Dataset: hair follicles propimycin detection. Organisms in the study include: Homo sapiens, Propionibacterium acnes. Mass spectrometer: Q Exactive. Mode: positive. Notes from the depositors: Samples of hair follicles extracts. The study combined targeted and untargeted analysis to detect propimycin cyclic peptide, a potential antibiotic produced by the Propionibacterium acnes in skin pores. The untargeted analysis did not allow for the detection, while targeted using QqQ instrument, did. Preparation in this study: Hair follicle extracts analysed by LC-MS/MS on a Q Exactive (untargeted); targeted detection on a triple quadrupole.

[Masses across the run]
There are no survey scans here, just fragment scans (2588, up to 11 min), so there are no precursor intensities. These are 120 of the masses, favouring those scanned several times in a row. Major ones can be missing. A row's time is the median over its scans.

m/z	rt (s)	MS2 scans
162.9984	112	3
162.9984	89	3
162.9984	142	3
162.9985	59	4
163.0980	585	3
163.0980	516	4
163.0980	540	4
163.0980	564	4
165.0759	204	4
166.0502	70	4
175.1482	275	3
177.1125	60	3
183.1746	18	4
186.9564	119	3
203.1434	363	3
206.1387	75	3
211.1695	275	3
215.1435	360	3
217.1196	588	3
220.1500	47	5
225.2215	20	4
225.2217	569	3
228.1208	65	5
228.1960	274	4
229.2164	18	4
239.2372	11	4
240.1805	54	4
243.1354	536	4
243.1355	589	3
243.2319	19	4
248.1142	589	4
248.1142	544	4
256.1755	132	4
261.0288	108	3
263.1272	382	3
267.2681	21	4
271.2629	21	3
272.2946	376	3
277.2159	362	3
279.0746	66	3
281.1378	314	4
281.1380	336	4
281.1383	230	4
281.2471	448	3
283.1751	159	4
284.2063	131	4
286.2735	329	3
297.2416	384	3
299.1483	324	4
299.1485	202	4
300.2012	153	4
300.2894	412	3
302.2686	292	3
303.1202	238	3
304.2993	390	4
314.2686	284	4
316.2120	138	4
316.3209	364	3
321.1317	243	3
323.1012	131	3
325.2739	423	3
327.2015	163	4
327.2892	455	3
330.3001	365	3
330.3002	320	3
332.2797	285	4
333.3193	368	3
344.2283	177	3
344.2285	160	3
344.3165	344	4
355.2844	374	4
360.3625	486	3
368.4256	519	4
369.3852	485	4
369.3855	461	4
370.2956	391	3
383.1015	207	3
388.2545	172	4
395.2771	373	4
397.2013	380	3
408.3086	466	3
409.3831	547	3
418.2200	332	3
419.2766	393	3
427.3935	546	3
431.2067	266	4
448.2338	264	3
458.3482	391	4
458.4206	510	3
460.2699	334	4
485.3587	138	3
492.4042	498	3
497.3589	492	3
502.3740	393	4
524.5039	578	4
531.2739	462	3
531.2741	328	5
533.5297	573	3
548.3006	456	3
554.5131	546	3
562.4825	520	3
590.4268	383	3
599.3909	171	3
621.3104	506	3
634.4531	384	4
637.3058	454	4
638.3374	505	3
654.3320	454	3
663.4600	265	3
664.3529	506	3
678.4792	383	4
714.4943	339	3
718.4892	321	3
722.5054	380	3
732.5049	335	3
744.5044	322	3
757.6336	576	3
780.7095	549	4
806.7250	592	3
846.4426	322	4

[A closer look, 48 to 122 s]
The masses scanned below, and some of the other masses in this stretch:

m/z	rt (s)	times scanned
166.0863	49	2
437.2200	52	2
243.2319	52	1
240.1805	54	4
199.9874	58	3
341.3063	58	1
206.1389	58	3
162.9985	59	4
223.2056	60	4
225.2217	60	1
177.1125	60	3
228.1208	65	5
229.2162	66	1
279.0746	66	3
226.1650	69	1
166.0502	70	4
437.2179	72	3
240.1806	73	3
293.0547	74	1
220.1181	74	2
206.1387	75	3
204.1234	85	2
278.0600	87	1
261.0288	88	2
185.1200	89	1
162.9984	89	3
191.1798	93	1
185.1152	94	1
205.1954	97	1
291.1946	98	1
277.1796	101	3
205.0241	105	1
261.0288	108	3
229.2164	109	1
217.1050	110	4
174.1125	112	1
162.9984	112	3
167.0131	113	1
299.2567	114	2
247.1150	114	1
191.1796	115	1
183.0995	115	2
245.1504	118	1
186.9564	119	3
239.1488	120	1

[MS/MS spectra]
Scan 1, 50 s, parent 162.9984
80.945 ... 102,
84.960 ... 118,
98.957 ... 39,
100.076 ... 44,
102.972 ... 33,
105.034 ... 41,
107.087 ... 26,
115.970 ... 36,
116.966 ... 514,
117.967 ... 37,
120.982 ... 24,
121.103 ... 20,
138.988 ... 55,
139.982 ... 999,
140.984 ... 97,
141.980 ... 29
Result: Reads as inorganic or metal-containing ion.

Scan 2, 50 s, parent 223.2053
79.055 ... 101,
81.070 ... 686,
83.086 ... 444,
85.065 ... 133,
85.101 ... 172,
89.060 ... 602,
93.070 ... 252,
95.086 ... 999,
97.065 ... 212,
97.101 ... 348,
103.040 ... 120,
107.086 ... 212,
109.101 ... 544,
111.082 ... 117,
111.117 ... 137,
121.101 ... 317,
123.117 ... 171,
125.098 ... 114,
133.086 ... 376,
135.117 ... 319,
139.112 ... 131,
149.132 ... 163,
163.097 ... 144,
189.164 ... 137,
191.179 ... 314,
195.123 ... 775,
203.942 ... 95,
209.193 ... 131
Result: A weak lead: FA 14:1 methyl ester, C15H28O2, [M+H-H2O]+.
Peaks:
- 79.055: C6H7+
- 81.070: C6H9+
- 83.086: C6H11+
- 85.065: C5H9O+
- 85.101: C6H13+
- 93.070: C7H9+
- 95.086: C7H11+
- 97.065: C6H9O+
- 97.101: C7H13+
- 107.086: C8H11+
- 109.101: C8H13+
- 111.117: C8H15+
- 139.112: C9H15O+ (loss of C6H12)
- 149.132: C11H17+ (loss of C4H10O)
- 189.164: C14H21+
- 191.179: C14H23+ (loss of CH4O)

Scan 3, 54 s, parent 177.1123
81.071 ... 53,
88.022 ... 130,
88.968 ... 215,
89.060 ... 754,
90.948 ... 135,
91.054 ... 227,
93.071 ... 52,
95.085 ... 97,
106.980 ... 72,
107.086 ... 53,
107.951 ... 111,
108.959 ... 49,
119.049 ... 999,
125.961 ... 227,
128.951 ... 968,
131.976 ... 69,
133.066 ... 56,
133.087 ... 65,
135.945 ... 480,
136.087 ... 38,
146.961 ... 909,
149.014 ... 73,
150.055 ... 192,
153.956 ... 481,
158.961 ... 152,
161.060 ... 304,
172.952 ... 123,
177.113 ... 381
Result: Ion formula probably C8H17O4+. Some main peaks are unassigned, so the spectrum may be mixed.

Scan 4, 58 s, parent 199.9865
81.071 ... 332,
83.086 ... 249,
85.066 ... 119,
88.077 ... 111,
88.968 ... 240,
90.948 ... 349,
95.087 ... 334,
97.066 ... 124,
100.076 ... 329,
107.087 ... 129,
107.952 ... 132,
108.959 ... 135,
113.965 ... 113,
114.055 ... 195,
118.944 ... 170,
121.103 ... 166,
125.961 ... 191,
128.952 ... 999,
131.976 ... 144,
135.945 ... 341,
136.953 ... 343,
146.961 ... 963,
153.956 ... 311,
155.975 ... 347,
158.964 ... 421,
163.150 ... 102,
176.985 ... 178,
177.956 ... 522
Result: Formula: undetermined. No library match.

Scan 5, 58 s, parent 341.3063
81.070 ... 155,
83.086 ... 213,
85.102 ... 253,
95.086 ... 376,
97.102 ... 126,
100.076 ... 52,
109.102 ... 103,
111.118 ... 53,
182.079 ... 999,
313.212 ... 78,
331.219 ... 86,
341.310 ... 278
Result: Ion formula probably C21H41O3+.
Structure candidates for C21H40O3 [M+H]+, most likely first:
- Glycidyl stearate, CCCCCCCCCCCCCCCCCC(=O)OCC1CO1, p=0.18
- none of these, p=0.82
Peaks:
- 81.070: C6H9+
- 83.086: C6H11+
- 85.102: C6H13+
- 95.086: C7H11+
- 97.102: C7H13+
- 109.102: C8H13+

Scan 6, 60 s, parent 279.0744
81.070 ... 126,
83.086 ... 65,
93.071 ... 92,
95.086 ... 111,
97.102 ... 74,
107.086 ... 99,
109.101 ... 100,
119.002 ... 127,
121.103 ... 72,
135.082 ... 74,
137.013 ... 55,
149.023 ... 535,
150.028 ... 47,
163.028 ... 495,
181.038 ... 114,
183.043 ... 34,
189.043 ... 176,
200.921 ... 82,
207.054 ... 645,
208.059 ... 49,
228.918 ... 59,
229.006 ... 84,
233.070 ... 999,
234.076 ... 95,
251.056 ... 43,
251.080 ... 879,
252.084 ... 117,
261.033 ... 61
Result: Reads as calcium adduct ion (CaC9H19O7+).

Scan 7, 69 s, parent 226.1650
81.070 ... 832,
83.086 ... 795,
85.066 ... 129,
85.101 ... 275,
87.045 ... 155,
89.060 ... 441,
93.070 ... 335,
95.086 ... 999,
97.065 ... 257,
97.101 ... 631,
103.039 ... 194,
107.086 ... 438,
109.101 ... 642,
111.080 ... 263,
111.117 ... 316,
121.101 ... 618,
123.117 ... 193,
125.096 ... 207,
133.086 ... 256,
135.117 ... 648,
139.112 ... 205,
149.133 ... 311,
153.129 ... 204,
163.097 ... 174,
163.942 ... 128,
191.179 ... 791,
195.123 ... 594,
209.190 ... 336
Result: Ion formula probably C9H24NO5+. This spectrum alone may not be enough to confirm it.
Structure candidates for C9H20O5 [M+NH4]+, most likely first:
- COCCOCCOCCOCCO, p=0.47
- none of these, p=0.53
Peaks:
- 81.070: C6H9+
- 83.086: C6H11+
- 85.066: C5H9O+
- 85.101: C6H13+
- 87.045: C4H7O2+
- 89.060: C4H9O2+
- 93.070: C7H9+
- 95.086: C7H11+
- 97.065: C6H9O+
- 97.101: C7H13+
- 103.039: C4H7O3+
- 107.086: C8H11+
- 109.101: C8H13+
- 111.080: C7H11O+
- 111.117: C8H15+
- 125.096: C8H13O+
- 133.086: C6H13O3+
- 163.097: C7H15O4+
- 195.123: C8H19O5+ (loss of CH5N)

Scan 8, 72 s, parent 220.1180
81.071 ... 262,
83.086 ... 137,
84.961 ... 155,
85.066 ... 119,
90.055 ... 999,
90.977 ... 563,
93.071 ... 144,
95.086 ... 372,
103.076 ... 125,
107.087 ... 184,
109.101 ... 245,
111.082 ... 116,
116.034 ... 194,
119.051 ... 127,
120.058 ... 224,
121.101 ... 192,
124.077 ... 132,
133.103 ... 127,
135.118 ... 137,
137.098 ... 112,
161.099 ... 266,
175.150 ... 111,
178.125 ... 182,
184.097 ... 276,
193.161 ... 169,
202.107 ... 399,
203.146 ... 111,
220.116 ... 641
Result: [M+H]+ of C9H17NO5; best candidate, uncertain: pantothenic acid, CC(C)(CO)C(O)C(=O)NCCC(=O)O.

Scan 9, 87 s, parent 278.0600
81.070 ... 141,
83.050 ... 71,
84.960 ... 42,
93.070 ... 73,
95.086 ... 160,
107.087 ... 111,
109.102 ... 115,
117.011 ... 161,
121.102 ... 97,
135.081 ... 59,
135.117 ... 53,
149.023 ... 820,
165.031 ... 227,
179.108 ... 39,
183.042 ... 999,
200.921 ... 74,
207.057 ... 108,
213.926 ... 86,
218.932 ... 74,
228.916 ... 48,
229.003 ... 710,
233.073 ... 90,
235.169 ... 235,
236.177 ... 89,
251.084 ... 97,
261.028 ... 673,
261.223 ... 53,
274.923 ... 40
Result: Low-mass fragments fit 93.070 C7H9+, 83.050 C5H7O+, 81.070 C6H9+. Formula: undetermined. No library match.

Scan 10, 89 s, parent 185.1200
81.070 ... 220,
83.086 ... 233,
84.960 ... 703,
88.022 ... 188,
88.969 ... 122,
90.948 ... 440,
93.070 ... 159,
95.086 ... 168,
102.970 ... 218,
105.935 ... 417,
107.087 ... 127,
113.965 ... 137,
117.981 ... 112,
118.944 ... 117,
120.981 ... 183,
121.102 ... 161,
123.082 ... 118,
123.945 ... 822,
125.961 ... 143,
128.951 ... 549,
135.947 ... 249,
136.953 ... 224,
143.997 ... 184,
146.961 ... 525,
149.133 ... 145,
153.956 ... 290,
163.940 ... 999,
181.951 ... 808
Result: Formula: undetermined. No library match.

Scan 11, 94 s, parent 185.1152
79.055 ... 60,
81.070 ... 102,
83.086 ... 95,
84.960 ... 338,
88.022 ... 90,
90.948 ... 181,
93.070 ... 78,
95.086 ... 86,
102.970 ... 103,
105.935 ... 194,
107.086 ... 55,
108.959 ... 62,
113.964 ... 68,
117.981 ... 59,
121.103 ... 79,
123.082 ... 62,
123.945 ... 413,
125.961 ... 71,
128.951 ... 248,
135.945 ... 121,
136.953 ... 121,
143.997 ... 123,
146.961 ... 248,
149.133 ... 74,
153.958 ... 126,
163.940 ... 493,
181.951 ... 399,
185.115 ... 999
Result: Formula: undetermined. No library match.

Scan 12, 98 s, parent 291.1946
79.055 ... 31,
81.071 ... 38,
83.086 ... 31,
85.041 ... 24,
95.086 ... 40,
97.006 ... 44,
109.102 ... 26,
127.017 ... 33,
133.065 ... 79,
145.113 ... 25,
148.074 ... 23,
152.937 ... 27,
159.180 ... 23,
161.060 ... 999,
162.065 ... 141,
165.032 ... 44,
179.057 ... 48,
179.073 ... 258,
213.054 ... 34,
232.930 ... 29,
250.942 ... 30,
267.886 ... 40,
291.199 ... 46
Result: Tentative formulas, best first: C18H27O3+, score 0.28. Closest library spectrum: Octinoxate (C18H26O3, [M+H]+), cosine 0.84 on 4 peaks; too weak to name it.

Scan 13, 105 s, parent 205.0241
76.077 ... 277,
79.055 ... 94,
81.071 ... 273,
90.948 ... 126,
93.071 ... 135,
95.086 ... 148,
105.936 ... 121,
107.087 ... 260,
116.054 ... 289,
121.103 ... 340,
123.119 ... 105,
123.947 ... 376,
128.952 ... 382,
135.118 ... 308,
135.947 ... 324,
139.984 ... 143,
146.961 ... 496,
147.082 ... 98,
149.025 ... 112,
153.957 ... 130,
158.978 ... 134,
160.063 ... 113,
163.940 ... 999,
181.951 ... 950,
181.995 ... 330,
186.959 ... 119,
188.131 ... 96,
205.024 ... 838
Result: Reads as iron adduct ion (FeC3H14N2O3Na+).

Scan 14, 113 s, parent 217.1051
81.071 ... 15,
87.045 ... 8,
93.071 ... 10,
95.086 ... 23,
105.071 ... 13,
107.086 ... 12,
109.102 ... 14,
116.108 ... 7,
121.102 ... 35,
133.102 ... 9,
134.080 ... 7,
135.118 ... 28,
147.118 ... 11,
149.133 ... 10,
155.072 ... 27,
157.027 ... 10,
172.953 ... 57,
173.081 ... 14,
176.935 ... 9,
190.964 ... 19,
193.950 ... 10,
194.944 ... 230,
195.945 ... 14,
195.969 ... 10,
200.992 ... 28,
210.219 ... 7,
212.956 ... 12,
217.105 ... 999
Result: Low-mass fragments fit 107.086 C8H11+, 81.071 C6H9+. Formula: undetermined. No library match.

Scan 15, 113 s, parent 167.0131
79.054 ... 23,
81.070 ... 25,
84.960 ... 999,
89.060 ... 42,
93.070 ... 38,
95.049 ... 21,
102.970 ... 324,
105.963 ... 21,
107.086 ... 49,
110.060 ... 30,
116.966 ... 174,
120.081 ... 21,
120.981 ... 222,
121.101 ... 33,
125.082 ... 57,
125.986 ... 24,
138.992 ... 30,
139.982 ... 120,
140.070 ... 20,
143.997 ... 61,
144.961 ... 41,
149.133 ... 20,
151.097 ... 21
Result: Reads as inorganic or metal-containing ion.

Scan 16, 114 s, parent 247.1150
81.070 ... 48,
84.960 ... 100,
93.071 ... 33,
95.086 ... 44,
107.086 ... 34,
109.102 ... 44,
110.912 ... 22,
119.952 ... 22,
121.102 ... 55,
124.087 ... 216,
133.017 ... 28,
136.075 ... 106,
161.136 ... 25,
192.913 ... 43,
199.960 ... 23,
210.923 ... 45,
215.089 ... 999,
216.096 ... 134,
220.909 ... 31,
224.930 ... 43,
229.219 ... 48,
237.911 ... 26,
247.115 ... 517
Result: Losses from the precursor: CH4O to 215.089. Tentative formulas, best first: C15H19OS+, score 0.29. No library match.

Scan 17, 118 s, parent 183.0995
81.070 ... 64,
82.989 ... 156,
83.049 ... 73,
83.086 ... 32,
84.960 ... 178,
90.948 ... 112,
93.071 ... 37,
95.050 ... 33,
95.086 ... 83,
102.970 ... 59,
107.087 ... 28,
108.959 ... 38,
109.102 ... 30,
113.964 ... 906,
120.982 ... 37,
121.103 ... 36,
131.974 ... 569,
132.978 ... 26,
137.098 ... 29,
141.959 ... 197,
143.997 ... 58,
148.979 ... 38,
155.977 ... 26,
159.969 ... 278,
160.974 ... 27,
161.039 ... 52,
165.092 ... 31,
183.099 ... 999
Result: Reads as inorganic or metal-containing ion. A better scan would help confirm this.

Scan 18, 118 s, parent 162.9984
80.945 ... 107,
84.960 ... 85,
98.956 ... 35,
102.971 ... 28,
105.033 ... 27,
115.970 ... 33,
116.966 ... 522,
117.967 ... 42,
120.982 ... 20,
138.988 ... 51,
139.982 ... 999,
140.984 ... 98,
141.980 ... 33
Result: Reads as inorganic or metal-containing ion.

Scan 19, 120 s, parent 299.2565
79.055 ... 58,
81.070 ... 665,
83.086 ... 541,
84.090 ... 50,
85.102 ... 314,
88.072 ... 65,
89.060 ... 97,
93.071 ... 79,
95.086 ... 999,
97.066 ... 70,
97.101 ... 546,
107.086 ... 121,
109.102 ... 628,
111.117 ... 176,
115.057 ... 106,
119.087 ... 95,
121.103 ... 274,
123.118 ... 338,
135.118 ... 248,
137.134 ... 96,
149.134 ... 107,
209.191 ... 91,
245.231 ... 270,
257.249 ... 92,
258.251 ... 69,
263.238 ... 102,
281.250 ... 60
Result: Composition C18H35O3+; not identified further. A better scan would help confirm this.
Peaks:
- 79.055: C6H7+
- 81.070: C6H9+
- 83.086: C6H11+
- 93.071: C7H9+
- 95.086: C7H11+
- 97.066: C6H9O+
- 97.101: C7H13+
- 107.086: C8H11+
- 111.117: C8H15+
- 149.134: C11H17+
- 263.238: C18H31O+ (loss of 2 H2O)

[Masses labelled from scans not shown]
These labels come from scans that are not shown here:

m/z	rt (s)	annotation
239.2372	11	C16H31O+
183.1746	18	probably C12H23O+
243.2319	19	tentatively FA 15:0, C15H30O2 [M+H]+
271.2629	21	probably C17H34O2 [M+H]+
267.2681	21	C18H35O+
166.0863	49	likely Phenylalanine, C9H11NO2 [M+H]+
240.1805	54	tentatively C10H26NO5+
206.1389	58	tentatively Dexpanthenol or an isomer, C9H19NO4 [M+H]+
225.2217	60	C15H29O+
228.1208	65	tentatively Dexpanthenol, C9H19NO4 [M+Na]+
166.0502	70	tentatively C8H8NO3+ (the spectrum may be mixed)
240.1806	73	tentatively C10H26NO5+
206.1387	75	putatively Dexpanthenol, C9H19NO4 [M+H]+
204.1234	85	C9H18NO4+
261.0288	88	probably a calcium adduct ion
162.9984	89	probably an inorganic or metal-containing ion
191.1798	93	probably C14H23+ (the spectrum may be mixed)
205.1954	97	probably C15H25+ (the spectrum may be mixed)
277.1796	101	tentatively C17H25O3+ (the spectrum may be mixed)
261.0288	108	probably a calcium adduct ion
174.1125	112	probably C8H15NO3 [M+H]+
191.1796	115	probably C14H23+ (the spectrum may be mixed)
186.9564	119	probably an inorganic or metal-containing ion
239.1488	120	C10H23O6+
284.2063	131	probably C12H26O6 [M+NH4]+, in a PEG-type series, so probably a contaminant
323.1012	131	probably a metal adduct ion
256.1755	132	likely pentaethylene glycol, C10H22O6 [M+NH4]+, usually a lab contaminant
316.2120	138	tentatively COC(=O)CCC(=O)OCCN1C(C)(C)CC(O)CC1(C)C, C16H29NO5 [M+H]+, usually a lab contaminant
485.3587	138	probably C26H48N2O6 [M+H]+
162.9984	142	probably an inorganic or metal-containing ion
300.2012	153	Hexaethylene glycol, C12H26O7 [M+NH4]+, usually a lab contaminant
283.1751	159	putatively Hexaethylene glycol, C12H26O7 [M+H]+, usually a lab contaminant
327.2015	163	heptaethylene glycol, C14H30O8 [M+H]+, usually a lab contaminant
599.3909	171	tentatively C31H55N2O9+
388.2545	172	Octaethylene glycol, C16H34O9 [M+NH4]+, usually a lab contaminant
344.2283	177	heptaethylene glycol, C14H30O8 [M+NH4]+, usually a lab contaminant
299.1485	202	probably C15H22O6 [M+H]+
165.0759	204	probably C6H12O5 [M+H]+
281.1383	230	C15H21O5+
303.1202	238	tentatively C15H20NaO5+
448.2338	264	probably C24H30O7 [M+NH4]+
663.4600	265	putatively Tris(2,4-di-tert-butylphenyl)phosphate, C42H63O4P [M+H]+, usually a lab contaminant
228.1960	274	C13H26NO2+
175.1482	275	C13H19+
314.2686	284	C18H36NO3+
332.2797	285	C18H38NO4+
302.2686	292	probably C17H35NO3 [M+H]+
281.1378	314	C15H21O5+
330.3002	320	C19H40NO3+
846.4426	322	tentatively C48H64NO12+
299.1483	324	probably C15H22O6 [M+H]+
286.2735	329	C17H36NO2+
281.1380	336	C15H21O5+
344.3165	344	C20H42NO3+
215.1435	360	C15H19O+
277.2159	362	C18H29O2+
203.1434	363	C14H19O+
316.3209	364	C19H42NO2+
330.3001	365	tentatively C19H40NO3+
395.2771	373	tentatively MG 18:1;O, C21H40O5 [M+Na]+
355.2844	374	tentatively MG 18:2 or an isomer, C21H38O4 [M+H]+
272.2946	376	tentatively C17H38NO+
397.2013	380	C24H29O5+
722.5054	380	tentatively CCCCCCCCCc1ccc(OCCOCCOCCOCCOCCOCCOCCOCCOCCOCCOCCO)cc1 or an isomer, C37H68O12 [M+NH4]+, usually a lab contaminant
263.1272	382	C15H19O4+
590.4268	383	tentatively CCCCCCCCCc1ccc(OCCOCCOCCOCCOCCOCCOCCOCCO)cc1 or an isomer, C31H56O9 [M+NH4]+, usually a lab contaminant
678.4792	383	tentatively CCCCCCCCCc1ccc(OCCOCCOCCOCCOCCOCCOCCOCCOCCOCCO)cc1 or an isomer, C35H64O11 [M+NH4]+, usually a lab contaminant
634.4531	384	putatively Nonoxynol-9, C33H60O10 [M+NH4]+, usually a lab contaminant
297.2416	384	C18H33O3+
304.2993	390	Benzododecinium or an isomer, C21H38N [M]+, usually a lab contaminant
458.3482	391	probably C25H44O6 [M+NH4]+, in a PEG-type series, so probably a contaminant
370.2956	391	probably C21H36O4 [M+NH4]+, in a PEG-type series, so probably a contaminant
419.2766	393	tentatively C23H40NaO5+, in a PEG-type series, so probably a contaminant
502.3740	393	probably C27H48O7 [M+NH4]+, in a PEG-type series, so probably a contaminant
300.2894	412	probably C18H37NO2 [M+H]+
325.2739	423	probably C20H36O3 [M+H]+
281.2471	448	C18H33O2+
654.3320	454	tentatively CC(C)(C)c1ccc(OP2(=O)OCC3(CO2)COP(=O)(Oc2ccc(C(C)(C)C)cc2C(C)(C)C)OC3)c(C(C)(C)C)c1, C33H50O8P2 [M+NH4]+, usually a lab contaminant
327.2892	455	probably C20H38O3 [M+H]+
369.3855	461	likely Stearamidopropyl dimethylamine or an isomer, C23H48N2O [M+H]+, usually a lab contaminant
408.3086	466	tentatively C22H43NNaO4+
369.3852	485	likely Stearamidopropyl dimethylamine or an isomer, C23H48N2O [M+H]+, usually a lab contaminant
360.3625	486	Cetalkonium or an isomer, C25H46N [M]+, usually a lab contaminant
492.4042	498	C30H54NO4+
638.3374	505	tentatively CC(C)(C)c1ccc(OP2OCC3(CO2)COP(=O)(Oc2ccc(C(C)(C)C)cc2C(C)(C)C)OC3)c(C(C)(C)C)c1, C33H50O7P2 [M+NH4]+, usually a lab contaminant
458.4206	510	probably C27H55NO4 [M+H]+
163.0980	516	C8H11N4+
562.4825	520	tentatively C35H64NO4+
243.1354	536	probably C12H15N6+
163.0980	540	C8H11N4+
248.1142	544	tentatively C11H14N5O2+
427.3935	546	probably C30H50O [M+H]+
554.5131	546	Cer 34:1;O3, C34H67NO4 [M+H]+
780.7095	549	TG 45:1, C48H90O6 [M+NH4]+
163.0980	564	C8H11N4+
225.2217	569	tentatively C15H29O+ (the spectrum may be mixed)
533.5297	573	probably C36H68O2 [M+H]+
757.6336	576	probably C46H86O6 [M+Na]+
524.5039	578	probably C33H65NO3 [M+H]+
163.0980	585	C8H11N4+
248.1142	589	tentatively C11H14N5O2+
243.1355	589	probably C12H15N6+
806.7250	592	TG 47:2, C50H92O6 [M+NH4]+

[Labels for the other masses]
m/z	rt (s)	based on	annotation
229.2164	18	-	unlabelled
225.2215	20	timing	probably [M+H-H2O]+ of the molecule that gives 243.2319 (tentatively FA 15:0)
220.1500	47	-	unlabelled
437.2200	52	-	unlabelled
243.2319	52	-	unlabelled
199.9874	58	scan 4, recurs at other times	unlabelled (perhaps background, or a peak's tail)
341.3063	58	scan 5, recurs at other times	tentatively C21H41O3+ (perhaps background, or a peak's tail)
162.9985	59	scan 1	probably an inorganic or metal-containing ion
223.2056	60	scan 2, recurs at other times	tentatively FA 14:1 methyl ester, C15H28O2 [M+H-H2O]+ (perhaps background, or a peak's tail)
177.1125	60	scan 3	tentatively C8H17O4+ (the spectrum may be mixed)
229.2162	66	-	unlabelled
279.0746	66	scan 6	probably a calcium adduct ion
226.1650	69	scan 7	tentatively C9H24NO5+
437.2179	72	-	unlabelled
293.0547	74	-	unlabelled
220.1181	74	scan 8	tentatively pantothenic acid, C9H17NO5 [M+H]+
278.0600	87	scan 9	unlabelled
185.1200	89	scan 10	unlabelled
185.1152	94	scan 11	unlabelled
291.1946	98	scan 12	unlabelled
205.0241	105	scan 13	probably an iron adduct ion
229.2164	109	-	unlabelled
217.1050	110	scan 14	unlabelled
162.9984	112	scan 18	probably an inorganic or metal-containing ion
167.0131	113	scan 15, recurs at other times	probably an inorganic or metal-containing ion (perhaps background, or a peak's tail)
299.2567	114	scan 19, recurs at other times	probably C18H35O3+ (perhaps background, or a peak's tail)
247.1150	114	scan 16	unlabelled
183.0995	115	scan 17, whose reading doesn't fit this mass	unlabelled
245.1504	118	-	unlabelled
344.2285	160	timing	probably [M+NH4]+ of the molecule that gives 327.2015 (heptaethylene glycol), usually a lab contaminant
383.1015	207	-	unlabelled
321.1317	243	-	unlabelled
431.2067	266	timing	probably [M+H]+ of the molecule that gives 448.2338 (C24H30O7)
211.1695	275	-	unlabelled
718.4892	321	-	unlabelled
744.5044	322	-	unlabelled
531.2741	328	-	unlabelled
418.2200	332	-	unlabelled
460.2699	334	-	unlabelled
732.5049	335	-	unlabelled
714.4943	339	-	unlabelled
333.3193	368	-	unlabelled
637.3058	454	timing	probably [M+H]+ of the molecule that gives 654.3320 (C33H50O8P2), usually a lab contaminant
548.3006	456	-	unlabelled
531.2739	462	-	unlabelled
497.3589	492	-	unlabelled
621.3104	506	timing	probably [M+H]+ of the molecule that gives 638.3374 (C33H50O7P2), usually a lab contaminant
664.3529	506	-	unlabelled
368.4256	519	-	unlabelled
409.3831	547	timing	probably [M+H-H2O]+ of the molecule that gives 427.3935 (C30H50O)
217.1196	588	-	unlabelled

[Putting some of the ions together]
- At 19 s, 2 masses probably come from one molecule, tentatively FA 15:0 (C15H30O2): 243.2319 [M+H]+ and 225.2215 [M+H-H2O]+.
- At 163 s, 2 masses probably come from one molecule, heptaethylene glycol (C14H30O8), usually a lab contaminant: 327.2015 [M+H]+ and 344.2285 [M+NH4]+.
- At 264 s, 2 masses probably come from one molecule, C24H30O7: 448.2338 [M+NH4]+ and 431.2067 [M+H]+.
- At 454 s, 2 masses probably come from one molecule, tentatively CC(C)(C)c1ccc(OP2(=O)OCC3(CO2)COP(=O)(Oc2ccc(C(C)(C)C)cc2C(C)(C)C)OC3)c(C(C)(C)C)c1 (C33H50O8P2), usually a lab contaminant: 654.3320 [M+NH4]+ and 637.3058 [M+H]+.
- At 505 s, 2 masses probably come from one molecule, tentatively CC(C)(C)c1ccc(OP2OCC3(CO2)COP(=O)(Oc2ccc(C(C)(C)C)cc2C(C)(C)C)OC3)c(C(C)(C)C)c1 (C33H50O7P2), usually a lab contaminant: 638.3374 [M+NH4]+ and 621.3104 [M+H]+.
- At 546 s, 2 masses probably come from one molecule, C30H50O: 427.3935 [M+H]+ and 409.3831 [M+H-H2O]+.